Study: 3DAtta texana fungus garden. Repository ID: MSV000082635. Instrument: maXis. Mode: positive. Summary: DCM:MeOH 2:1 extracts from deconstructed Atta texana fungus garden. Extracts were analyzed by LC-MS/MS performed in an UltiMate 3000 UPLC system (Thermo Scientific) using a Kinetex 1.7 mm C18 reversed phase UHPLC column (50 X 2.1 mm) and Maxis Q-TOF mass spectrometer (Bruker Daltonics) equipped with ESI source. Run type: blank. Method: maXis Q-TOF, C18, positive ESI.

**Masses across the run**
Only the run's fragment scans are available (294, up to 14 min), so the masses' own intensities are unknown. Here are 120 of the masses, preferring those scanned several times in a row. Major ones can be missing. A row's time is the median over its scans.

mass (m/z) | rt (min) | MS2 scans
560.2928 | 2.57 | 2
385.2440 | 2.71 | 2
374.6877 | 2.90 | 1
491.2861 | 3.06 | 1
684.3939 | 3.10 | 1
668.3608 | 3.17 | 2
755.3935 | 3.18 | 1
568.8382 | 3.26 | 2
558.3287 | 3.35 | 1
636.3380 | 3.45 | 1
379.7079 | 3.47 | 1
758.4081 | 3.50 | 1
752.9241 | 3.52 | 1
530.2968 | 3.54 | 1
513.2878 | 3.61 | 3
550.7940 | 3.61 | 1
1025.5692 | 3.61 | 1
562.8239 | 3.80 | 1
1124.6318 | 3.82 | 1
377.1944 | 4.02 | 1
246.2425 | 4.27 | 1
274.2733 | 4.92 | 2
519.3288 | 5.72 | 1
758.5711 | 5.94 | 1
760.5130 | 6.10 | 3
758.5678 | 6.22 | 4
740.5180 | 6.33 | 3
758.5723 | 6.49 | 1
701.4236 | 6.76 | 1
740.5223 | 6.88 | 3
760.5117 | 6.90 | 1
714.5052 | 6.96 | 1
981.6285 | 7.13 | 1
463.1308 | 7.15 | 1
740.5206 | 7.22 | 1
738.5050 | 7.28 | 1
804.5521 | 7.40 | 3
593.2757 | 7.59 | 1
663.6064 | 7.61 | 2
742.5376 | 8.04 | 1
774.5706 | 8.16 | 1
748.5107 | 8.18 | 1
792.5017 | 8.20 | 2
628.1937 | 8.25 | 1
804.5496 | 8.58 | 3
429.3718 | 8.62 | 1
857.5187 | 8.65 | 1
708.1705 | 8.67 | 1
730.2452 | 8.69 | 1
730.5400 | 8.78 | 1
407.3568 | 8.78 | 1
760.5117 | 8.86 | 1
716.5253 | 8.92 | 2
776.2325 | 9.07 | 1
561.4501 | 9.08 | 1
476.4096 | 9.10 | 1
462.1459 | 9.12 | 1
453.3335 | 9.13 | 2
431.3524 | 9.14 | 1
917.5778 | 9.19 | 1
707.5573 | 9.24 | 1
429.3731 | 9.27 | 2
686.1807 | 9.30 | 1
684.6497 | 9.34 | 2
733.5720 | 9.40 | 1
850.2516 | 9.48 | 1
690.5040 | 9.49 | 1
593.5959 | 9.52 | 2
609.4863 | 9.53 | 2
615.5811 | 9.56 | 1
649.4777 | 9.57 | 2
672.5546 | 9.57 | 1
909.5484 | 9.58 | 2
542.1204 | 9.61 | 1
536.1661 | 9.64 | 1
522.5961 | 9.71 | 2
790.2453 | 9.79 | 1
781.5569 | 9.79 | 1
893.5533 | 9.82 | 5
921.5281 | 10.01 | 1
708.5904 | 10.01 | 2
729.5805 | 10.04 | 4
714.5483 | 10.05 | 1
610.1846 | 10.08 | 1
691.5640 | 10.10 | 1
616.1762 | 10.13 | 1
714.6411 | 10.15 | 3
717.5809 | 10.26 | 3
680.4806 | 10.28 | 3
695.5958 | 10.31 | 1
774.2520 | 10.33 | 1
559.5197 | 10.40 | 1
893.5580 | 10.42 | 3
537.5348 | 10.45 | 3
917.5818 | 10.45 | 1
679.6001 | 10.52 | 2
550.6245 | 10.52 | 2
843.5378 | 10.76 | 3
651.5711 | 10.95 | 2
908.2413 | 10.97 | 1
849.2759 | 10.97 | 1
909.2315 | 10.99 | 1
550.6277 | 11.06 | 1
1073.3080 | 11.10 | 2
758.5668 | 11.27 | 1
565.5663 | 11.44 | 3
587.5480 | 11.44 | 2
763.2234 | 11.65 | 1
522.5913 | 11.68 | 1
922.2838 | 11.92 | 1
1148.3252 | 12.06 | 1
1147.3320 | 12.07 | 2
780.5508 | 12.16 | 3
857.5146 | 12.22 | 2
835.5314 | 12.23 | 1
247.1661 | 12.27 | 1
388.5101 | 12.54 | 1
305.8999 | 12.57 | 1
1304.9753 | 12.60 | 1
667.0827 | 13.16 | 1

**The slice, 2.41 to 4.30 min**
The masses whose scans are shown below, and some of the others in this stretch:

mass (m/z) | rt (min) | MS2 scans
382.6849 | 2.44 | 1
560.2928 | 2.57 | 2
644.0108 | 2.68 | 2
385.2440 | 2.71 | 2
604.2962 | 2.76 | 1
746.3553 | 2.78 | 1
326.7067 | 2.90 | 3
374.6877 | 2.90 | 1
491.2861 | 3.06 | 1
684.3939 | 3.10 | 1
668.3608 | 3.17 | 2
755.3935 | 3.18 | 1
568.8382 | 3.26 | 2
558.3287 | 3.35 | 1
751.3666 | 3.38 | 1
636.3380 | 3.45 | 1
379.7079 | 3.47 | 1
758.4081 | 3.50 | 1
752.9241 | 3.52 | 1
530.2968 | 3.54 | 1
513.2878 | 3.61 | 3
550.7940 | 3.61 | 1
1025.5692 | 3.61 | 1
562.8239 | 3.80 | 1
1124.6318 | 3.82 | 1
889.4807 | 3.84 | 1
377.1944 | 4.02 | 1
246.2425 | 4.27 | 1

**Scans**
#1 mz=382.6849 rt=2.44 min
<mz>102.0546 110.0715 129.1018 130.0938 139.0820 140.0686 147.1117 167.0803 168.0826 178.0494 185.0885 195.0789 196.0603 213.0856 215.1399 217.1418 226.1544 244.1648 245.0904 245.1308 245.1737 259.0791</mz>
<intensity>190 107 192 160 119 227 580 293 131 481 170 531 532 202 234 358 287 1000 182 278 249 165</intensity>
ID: Low-mass fragments fit 147.1117 C6H15N2O2+, 102.0546 C4H8NO2+. No formula scored well. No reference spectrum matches.

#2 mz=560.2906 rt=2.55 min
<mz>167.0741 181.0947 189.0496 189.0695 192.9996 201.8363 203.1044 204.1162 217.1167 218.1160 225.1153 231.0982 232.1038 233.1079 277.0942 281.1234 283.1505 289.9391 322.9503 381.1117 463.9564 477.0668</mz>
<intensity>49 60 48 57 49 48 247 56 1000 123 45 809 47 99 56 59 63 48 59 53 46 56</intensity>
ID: Ion C24H42N5O10+, likely [M+H]+ of C24H41N5O10; structure open. A better scan would help confirm this. Confidence 0.89.
Chance of each structure for C24H41N5O10 [M+H]+:
- CCC(C)C(NC(=O)C(CCC(=O)O)NC(=O)C(N)C(C)O)C(=O)N1CCCC1C(=O)NC(C(=O)O)C(C)O (in silico), p=0.10
- CC(C)CC(NC(=O)C(CCC(=O)O)NC(=O)C(N)C(C)O)C(=O)N1CCCC1C(=O)NC(C(=O)O)C(C)O (in silico), p=0.06
- not listed, p=0.84
Peaks:
- 189.0496 = C6H9N2O5+
- 189.0695 = C15H9+
- 203.1044 = C11H13N3O+•
- 231.0982 = C9H15N2O5+
- 233.1079 = C16H13N2+
- 283.1505 = C10H23N2O7+

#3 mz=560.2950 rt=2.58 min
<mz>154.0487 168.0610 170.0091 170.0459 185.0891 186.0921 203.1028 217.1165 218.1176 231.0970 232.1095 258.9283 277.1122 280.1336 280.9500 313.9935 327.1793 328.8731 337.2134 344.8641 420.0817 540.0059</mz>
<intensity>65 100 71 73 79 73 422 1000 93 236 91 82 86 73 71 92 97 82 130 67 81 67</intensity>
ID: Ion C24H42N5O10+, likely [M+H]+ of C24H41N5O10; structure open. A better scan would help confirm this. Confidence 0.78.
Chance of each structure for C24H41N5O10 [M+H]+:
- CCC(C)C(NC(=O)C(CCC(=O)O)NC(=O)C(N)C(C)O)C(=O)N1CCCC1C(=O)NC(C(=O)O)C(C)O (in silico), p=0.09
- CC(C)CC(NC(=O)C(CCC(=O)O)NC(=O)C(N)C(C)O)C(=O)N1CCCC1C(=O)NC(C(=O)O)C(C)O (in silico), p=0.05
- not listed, p=0.86
Peaks:
- 154.0487 = C7H8NO3+
- 168.0610 = C3H10N3O5+
- 170.0091 = C6H4NO5+
- 186.0921 = C12H12NO+
- 203.1028 = C8H15N2O4+
- 231.0970 = C9H15N2O5+
- 277.1122 = C9H17N4O6+
- 280.1336 = C18H18NO2+
- 327.1793 = C17H27O6+
- 337.2134 = C18H29N2O4+

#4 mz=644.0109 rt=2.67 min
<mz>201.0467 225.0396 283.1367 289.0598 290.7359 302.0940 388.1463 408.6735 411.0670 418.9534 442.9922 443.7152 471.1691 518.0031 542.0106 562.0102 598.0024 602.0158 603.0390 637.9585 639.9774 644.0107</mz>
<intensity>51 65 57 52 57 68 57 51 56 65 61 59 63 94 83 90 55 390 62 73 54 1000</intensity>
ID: Precursor loses CH2O2 to 598.0024. No formula scored well. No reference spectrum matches.

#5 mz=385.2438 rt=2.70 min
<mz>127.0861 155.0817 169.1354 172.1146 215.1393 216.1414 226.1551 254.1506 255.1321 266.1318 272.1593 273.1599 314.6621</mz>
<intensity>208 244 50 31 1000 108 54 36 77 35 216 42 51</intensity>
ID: Ion C18H33N4O5+, likely [M+H]+ of C18H32N4O5; structure open. Confidence 0.95. Likely class: Polypeptides.
Chance of each structure for C18H32N4O5 [M+H]+:
- CCC(C)C(N)C(=O)NCC(=O)N1CCCC1C(=O)NC(C(=O)O)C(C)C (in silico), p=0.11
- CC(C)CC(N)C(=O)NCC(=O)N1CCCC1C(=O)NC(C(=O)O)C(C)C (in silico), p=0.11
- not listed, p=0.78
Peaks:
- 127.0861 = C6H11N2O+
- 155.0817 = C7H11N2O2+
- 215.1393 = C10H19N2O3+ (loss of C8H14N2O2)
- 226.1551 = C11H20N3O2+ (loss of C7H13NO3)
- 255.1321 = C12H19N2O4+ (loss of C6H14N2O)
- 272.1593 = C12H22N3O4+ (loss of C6H11NO)

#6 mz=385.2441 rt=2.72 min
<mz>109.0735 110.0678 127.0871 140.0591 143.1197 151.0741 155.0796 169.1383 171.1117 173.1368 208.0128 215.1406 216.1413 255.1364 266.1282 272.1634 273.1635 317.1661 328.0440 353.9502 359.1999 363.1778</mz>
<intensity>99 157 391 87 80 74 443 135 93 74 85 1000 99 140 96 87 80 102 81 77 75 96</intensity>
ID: Composition C18H33N4O5+; not identified further. A better scan would help confirm this.

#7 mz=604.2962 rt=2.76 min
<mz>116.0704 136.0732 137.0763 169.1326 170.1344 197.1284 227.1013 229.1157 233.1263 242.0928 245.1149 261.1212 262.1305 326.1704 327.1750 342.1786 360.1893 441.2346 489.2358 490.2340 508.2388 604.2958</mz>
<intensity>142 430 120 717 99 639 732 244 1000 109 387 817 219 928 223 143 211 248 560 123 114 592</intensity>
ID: [M+H]+ of C29H41N5O9; probably beta-casochemotide-1, CC(C)C(NC(=O)C1CCCN1C(=O)C(N)Cc1ccc(O)cc1)C(=O)NC(CCC(=O)O)C(=O)N1CCCC1C(=O)O or a near isomer. Confidence 0.71.
Peaks:
- 116.0704 = C5H10NO2+
- 169.1326 = C9H17N2O+
- 197.1284 = C10H17N2O2+
- 227.1013 = C10H15N2O4+
- 229.1157 = C8H15N5O3+•
- 242.0928 = C13H12N3O2+
- 245.1149 = C13H15N3O2+•
- 262.1305 = C12H16N5O2+
- 326.1704 = C15H24N3O5+
- 441.2346 = C20H33N4O7+ (loss of C9H9NO2)
- 490.2340 = C28H32N3O5+
- 508.2388 = C23H34N5O8+ (loss of C6H8O)
- 604.2958 = C29H42N5O9+ precursor

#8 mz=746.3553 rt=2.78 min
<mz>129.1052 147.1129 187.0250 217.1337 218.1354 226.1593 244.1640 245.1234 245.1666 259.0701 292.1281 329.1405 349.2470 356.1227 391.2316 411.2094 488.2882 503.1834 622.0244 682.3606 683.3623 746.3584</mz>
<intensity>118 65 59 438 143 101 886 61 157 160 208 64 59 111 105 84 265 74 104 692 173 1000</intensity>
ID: Ion C35H52N7O9S+, likely [M+H]+ of C35H51N7O9S; structure open. Confidence 0.91. Likely class: Polypeptides.
Chance of each structure for C35H51N7O9S [M+H]+:
- CS(=O)CCC(NC(=O)C1CCC(=O)N1)C(=O)N1CCCC1C(=O)NC(Cc1ccccc1)C(=O)N1CCCC1C(=O)NC(CCCCN)C(=O)O (in silico), p=0.20
- not listed, p=0.80
Peaks:
- 147.1129 = C6H15N2O2+
- 217.1337 = C13H17N2O+
- 226.1593 = C16H20N+
- 245.1234 = C9H17N4O4+
- 292.1281 = C14H18N3O4+
- 349.2470 = C20H33N2O3+
- 503.1834 = C25H31N2O7S+
- 746.3584 = C35H52N7O9S+ precursor

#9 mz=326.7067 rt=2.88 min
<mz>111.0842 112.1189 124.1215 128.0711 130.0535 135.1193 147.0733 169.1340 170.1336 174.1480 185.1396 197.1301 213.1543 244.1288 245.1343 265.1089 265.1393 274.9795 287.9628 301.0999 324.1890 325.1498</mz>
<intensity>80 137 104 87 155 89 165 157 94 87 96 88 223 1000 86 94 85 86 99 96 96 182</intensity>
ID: No formula scored well. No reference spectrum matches.

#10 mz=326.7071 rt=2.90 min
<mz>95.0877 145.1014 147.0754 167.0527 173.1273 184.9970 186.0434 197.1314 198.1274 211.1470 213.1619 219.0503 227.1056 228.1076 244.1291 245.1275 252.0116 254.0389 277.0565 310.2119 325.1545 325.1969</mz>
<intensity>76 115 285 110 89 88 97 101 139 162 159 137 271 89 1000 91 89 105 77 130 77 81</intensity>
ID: No formula scored well. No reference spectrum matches.

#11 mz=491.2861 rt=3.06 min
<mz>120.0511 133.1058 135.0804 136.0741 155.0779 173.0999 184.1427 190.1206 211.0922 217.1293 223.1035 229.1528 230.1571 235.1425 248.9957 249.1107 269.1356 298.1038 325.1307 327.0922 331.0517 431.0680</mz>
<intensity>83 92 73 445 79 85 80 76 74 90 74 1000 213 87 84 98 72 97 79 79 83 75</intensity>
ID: Best ion formula, uncertain: C25H39N4O6+.

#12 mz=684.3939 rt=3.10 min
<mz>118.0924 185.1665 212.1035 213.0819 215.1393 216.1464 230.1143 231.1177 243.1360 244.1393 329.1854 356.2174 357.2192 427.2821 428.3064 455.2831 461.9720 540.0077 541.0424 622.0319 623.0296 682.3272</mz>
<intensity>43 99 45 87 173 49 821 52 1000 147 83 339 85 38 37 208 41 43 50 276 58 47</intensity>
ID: Ion C31H54N7O10+, likely [M+H]+ of C31H53N7O10; structure open. Confidence 0.89.
Peaks:
- 212.1035 = C9H14N3O3+
- 213.0819 = C4H13N4O6+
- 215.1393 = C10H19N2O3+
- 329.1854 = C19H25N2O3+

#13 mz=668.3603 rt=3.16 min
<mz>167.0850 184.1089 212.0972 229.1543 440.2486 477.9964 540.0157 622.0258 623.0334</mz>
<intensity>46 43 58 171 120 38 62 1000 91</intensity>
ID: Ion C30H50N7O10+, likely [M+H]+ of C30H49N7O10; structure open. Some main peaks are unassigned, so the spectrum may be mixed.

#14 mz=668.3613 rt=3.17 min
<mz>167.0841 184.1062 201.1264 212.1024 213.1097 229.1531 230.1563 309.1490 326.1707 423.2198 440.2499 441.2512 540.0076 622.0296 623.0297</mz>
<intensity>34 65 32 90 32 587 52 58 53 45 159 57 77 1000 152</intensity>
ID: Ion C30H50N7O10+, likely [M+H]+ of C30H49N7O10; structure open. Some main peaks are unassigned, so the spectrum may be mixed.

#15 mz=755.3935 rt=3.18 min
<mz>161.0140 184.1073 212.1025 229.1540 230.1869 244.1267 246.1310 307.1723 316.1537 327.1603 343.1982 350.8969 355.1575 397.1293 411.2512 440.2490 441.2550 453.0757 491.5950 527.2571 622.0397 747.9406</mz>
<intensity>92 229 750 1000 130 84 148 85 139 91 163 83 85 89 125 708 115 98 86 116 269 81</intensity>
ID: Ion C33H55N8O12+, likely [M+H]+ of C33H54N8O12; structure open. A better scan would help confirm this. Confidence 0.74.
Peaks:
- 184.1073 = C8H14N3O2+
- 212.1025 = C9H14N3O3+
- 229.1540 = C11H21N2O3+
- 230.1869 = C11H24N3O2+
- 246.1310 = C7H16N7O3+
- 307.1723 = C10H23N6O5+
- 453.0757 = C18H17N2O12+

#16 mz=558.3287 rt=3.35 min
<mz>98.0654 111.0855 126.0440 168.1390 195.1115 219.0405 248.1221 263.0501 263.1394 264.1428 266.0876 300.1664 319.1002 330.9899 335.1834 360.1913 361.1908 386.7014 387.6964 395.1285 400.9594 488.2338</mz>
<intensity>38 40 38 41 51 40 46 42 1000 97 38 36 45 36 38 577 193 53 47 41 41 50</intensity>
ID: Best ion formula, uncertain: C29H44N5O6+. Confidence 0.58.
Peaks:
- 168.1390 = C10H18NO+
- 263.1394 = C14H19N2O3+
- 360.1913 = C19H26N3O4+ (loss of C10H18N2O2)

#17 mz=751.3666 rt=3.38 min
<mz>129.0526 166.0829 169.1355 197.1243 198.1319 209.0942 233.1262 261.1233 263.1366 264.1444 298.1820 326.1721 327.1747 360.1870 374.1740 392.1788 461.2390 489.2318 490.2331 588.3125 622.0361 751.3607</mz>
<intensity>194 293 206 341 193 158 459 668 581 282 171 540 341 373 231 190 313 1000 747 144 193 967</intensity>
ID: Tentatively CC(C)C(NC(=O)C1CCCN1C(=O)C(N)Cc1ccc(O)cc1)C(=O)NC(CCC(=O)O)C(=O)N1CCCC1C(=O)NC(Cc1ccccc1)C(=O)O or a related isomer (C38H50N6O10, [M+H]+). Confidence 0.51.
Peaks:
- 166.0829 = C4H12N3O4+
- 197.1243 = C5H17N4O4+
- 209.0942 = C13H11N3+•
- 261.1233 = C14H17N2O3+
- 490.2331 = C28H32N3O5+
- 588.3125 = C32H46NO9+ (loss of C6H5N5O)
- 751.3607 = C38H51N6O10+ precursor

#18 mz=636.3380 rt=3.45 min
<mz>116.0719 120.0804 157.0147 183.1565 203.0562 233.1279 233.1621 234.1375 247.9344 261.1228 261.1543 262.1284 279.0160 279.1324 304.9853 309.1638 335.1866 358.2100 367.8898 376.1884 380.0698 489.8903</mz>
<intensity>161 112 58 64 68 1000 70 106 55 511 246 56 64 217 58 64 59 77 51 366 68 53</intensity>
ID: Ion C34H46N5O7+, likely [M+H]+ of C34H45N5O7; structure open. Confidence 0.93.
Chance of each structure for C34H45N5O7 [M+H]+:
- CCC(C)C(NC(=O)C(N)Cc1ccccc1)C(=O)N1CCCC1C(=O)NC(Cc1ccc(O)cc1)C(=O)N1CCCC1C(=O)O (in silico), p=0.07
- CC(C)CC(NC(=O)C(N)Cc1ccccc1)C(=O)N1CCCC1C(=O)NC(Cc1ccc(O)cc1)C(=O)N1CCCC1C(=O)O (in silico), p=0.05
- not listed, p=0.88
Peaks:
- 120.0804 = C8H10N+
- 203.0562 = C9H7N4O2+
- 233.1279 = C13H17N2O2+
- 261.1228 = C14H17N2O3+
- 261.1543 = C10H21N4O4+
- 279.1324 = C14H19N2O4+

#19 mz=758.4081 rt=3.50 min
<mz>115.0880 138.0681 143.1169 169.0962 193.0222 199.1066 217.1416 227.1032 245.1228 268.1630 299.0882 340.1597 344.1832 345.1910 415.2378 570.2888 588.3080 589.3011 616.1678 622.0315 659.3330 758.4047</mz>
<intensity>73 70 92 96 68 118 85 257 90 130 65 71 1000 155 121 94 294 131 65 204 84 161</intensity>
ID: Ion C37H56N7O10+, likely [M+H]+ of C37H55N7O10; structure open. A better scan would help confirm this. Confidence 0.79.
Chance of each structure for C37H55N7O10 [M+H]+:
- CC(NC(=O)C(N)C(C)C)C(=O)N1CCCC1C(=O)NC(Cc1ccccc1)C(=O)N1CCCC1C(=O)NC(CCC(=O)O)C(=O)NC(C(=O)O)C(C)C (in silico), p=0.16
- not listed, p=0.84
Peaks:
- 143.1169 = C7H15N2O+
- 169.0962 = C8H13N2O2+
- 199.1066 = C9H15N2O3+
- 588.3080 = C34H42N3O6+
- 589.3011 = C32H45O10+ (loss of C5H11N7)
- 758.4047 = C37H56N7O10+ precursor

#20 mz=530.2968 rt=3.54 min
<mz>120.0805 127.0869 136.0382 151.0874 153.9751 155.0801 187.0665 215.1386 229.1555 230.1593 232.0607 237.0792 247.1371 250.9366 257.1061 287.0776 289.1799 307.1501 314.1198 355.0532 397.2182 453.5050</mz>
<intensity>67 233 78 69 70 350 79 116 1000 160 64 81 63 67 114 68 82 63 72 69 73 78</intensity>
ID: Best ion formula, uncertain: C27H40N5O6+. Confidence 0.54.
Chance of each structure for C27H39N5O6 [M+H]+:
- CCC(C)C(NC(=O)C1CCCN1C(=O)C(Cc1ccccc1)NC(=O)C1CCCN1C(=O)CN)C(=O)O, p=0.18
- CC(C)CC(NC(=O)C1CCCN1C(=O)C(Cc1ccccc1)NC(=O)C1CCCN1C(=O)CN)C(=O)O, p=0.04
- CC=C(NC(=O)C(C)N)C(=O)NC(Cc1ccccc1)C(=O)N1CCCC1C(=O)NC(CC(C)C)C(=O)O (in silico), p=0.03
- not listed, p=0.75
Peaks:
- 120.0805 = C8H10N+
- 127.0869 = C6H11N2O+
- 136.0382 = C7H6NO2+
- 151.0874 = C8H11N2O+
- 155.0801 = C5H9N5O+•
- 215.1386 = C10H19N2O3+
- 229.1555 = C11H21N2O3+
- 257.1061 = C18H13N2+
- 287.0776 = C13H11N4O4+
- 289.1799 = C18H25O3+

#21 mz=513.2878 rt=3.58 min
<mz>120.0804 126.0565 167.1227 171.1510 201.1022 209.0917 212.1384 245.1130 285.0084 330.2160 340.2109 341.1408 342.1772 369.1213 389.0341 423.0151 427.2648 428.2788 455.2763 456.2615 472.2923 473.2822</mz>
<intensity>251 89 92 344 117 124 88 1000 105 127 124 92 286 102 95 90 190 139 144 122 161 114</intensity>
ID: Low-mass fragments fit 120.0804 C8H10N+. No formula scored well. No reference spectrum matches.

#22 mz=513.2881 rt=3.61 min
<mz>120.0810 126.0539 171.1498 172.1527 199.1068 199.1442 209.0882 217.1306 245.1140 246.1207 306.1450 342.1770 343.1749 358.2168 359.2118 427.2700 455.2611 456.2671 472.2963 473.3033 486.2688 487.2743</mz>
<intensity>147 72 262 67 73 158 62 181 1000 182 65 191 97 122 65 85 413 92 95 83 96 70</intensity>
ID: Low-mass fragments fit 171.1498 C9H19N2O+, 120.0810 C8H10N+. No formula scored well. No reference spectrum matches.

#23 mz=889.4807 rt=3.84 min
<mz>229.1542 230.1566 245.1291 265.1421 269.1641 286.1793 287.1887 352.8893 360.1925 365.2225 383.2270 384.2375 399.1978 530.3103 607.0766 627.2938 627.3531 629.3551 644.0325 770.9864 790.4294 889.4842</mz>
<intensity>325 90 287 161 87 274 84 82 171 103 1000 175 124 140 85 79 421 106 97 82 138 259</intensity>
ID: Best ion formula, uncertain: C46H65N8O10+. Confidence 0.84.
Peaks:
- 229.1542 = C11H21N2O3+
- 245.1291 = C14H17N2O2+
- 269.1641 = C17H21N2O+
- 286.1793 = C18H24NO2+
- 365.2225 = C23H29N2O2+
- 889.4842 = C46H65N8O10+ precursor

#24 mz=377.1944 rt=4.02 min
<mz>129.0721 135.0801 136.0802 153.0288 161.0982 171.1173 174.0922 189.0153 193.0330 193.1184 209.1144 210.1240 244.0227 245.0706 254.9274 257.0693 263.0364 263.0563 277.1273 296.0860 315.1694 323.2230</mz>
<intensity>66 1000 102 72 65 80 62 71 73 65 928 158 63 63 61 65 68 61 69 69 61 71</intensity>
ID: [M+H]+ of C21H28O6, probably Bisphenol A bis(2,3-dihydroxypropyl) ether, CC(C)(c1ccc(OCC(O)CO)cc1)c1ccc(OCC(O)CO)cc1. Confidence 0.83.
Chance of each structure for C21H28O6 [M+H]+:
- Bisphenol A bis(2,3-dihydroxypropyl) ether, CC(C)(c1ccc(OCC(O)CO)cc1)c1ccc(OCC(O)CO)cc1, p=0.83
- CC(C)(c1ccc(OCCOCO)cc1)c1ccc(OCCOCO)cc1, p=0.03
- not listed, p=0.14
Peaks:
- 135.0801 = C9H11O+
- 171.1173 = C13H15+
- 210.1240 = C12H18O3+•
- 263.0563 = C13H11O6+ (loss of C8H18)

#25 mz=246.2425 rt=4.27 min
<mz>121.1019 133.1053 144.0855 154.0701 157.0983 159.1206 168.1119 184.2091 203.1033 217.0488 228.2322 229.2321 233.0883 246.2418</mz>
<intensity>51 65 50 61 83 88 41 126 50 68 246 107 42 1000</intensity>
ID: Best ion formula, uncertain: C14H32NO2+.

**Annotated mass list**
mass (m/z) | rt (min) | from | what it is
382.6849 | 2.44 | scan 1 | unlabelled
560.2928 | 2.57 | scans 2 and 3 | probably C24H41N5O10 [M+H]+
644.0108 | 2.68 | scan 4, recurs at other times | unlabelled (perhaps background, or a peak's tail)
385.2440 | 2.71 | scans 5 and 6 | probably C18H32N4O5 [M+H]+
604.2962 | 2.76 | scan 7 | likely beta-casochemotide-1 or an isomer, C29H41N5O9 [M+H]+
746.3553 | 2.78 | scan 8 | probably C35H51N7O9S [M+H]+
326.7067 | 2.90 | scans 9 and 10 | unlabelled
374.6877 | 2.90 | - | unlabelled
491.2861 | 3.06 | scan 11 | tentatively C25H39N4O6+
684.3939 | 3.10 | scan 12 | probably C31H53N7O10 [M+H]+
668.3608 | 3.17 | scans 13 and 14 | probably C30H49N7O10 [M+H]+ (the spectrum may be mixed)
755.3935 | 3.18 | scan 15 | probably C33H54N8O12 [M+H]+
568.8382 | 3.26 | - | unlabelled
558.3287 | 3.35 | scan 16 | tentatively C29H44N5O6+
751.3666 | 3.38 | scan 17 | tentatively CC(C)C(NC(=O)C1CCCN1C(=O)C(N)Cc1ccc(O)cc1)C(=O)NC(CCC(=O)O)C(=O)N1CCCC1C(=O)NC(Cc1ccccc1)C(=O)O or an isomer, C38H50N6O10 [M+H]+
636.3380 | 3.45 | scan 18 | probably C34H45N5O7 [M+H]+
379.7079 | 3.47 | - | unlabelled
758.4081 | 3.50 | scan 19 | probably C37H55N7O10 [M+H]+
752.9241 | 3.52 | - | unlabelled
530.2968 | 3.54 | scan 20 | tentatively C27H40N5O6+
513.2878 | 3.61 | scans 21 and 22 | unlabelled
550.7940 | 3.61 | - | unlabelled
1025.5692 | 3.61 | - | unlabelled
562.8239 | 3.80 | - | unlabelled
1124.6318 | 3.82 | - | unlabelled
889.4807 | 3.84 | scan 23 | tentatively C46H65N8O10+
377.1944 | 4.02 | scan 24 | likely Bisphenol A bis(2,3-dihydroxypropyl) ether, C21H28O6 [M+H]+, usually a lab contaminant
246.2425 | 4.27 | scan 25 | tentatively C14H32NO2+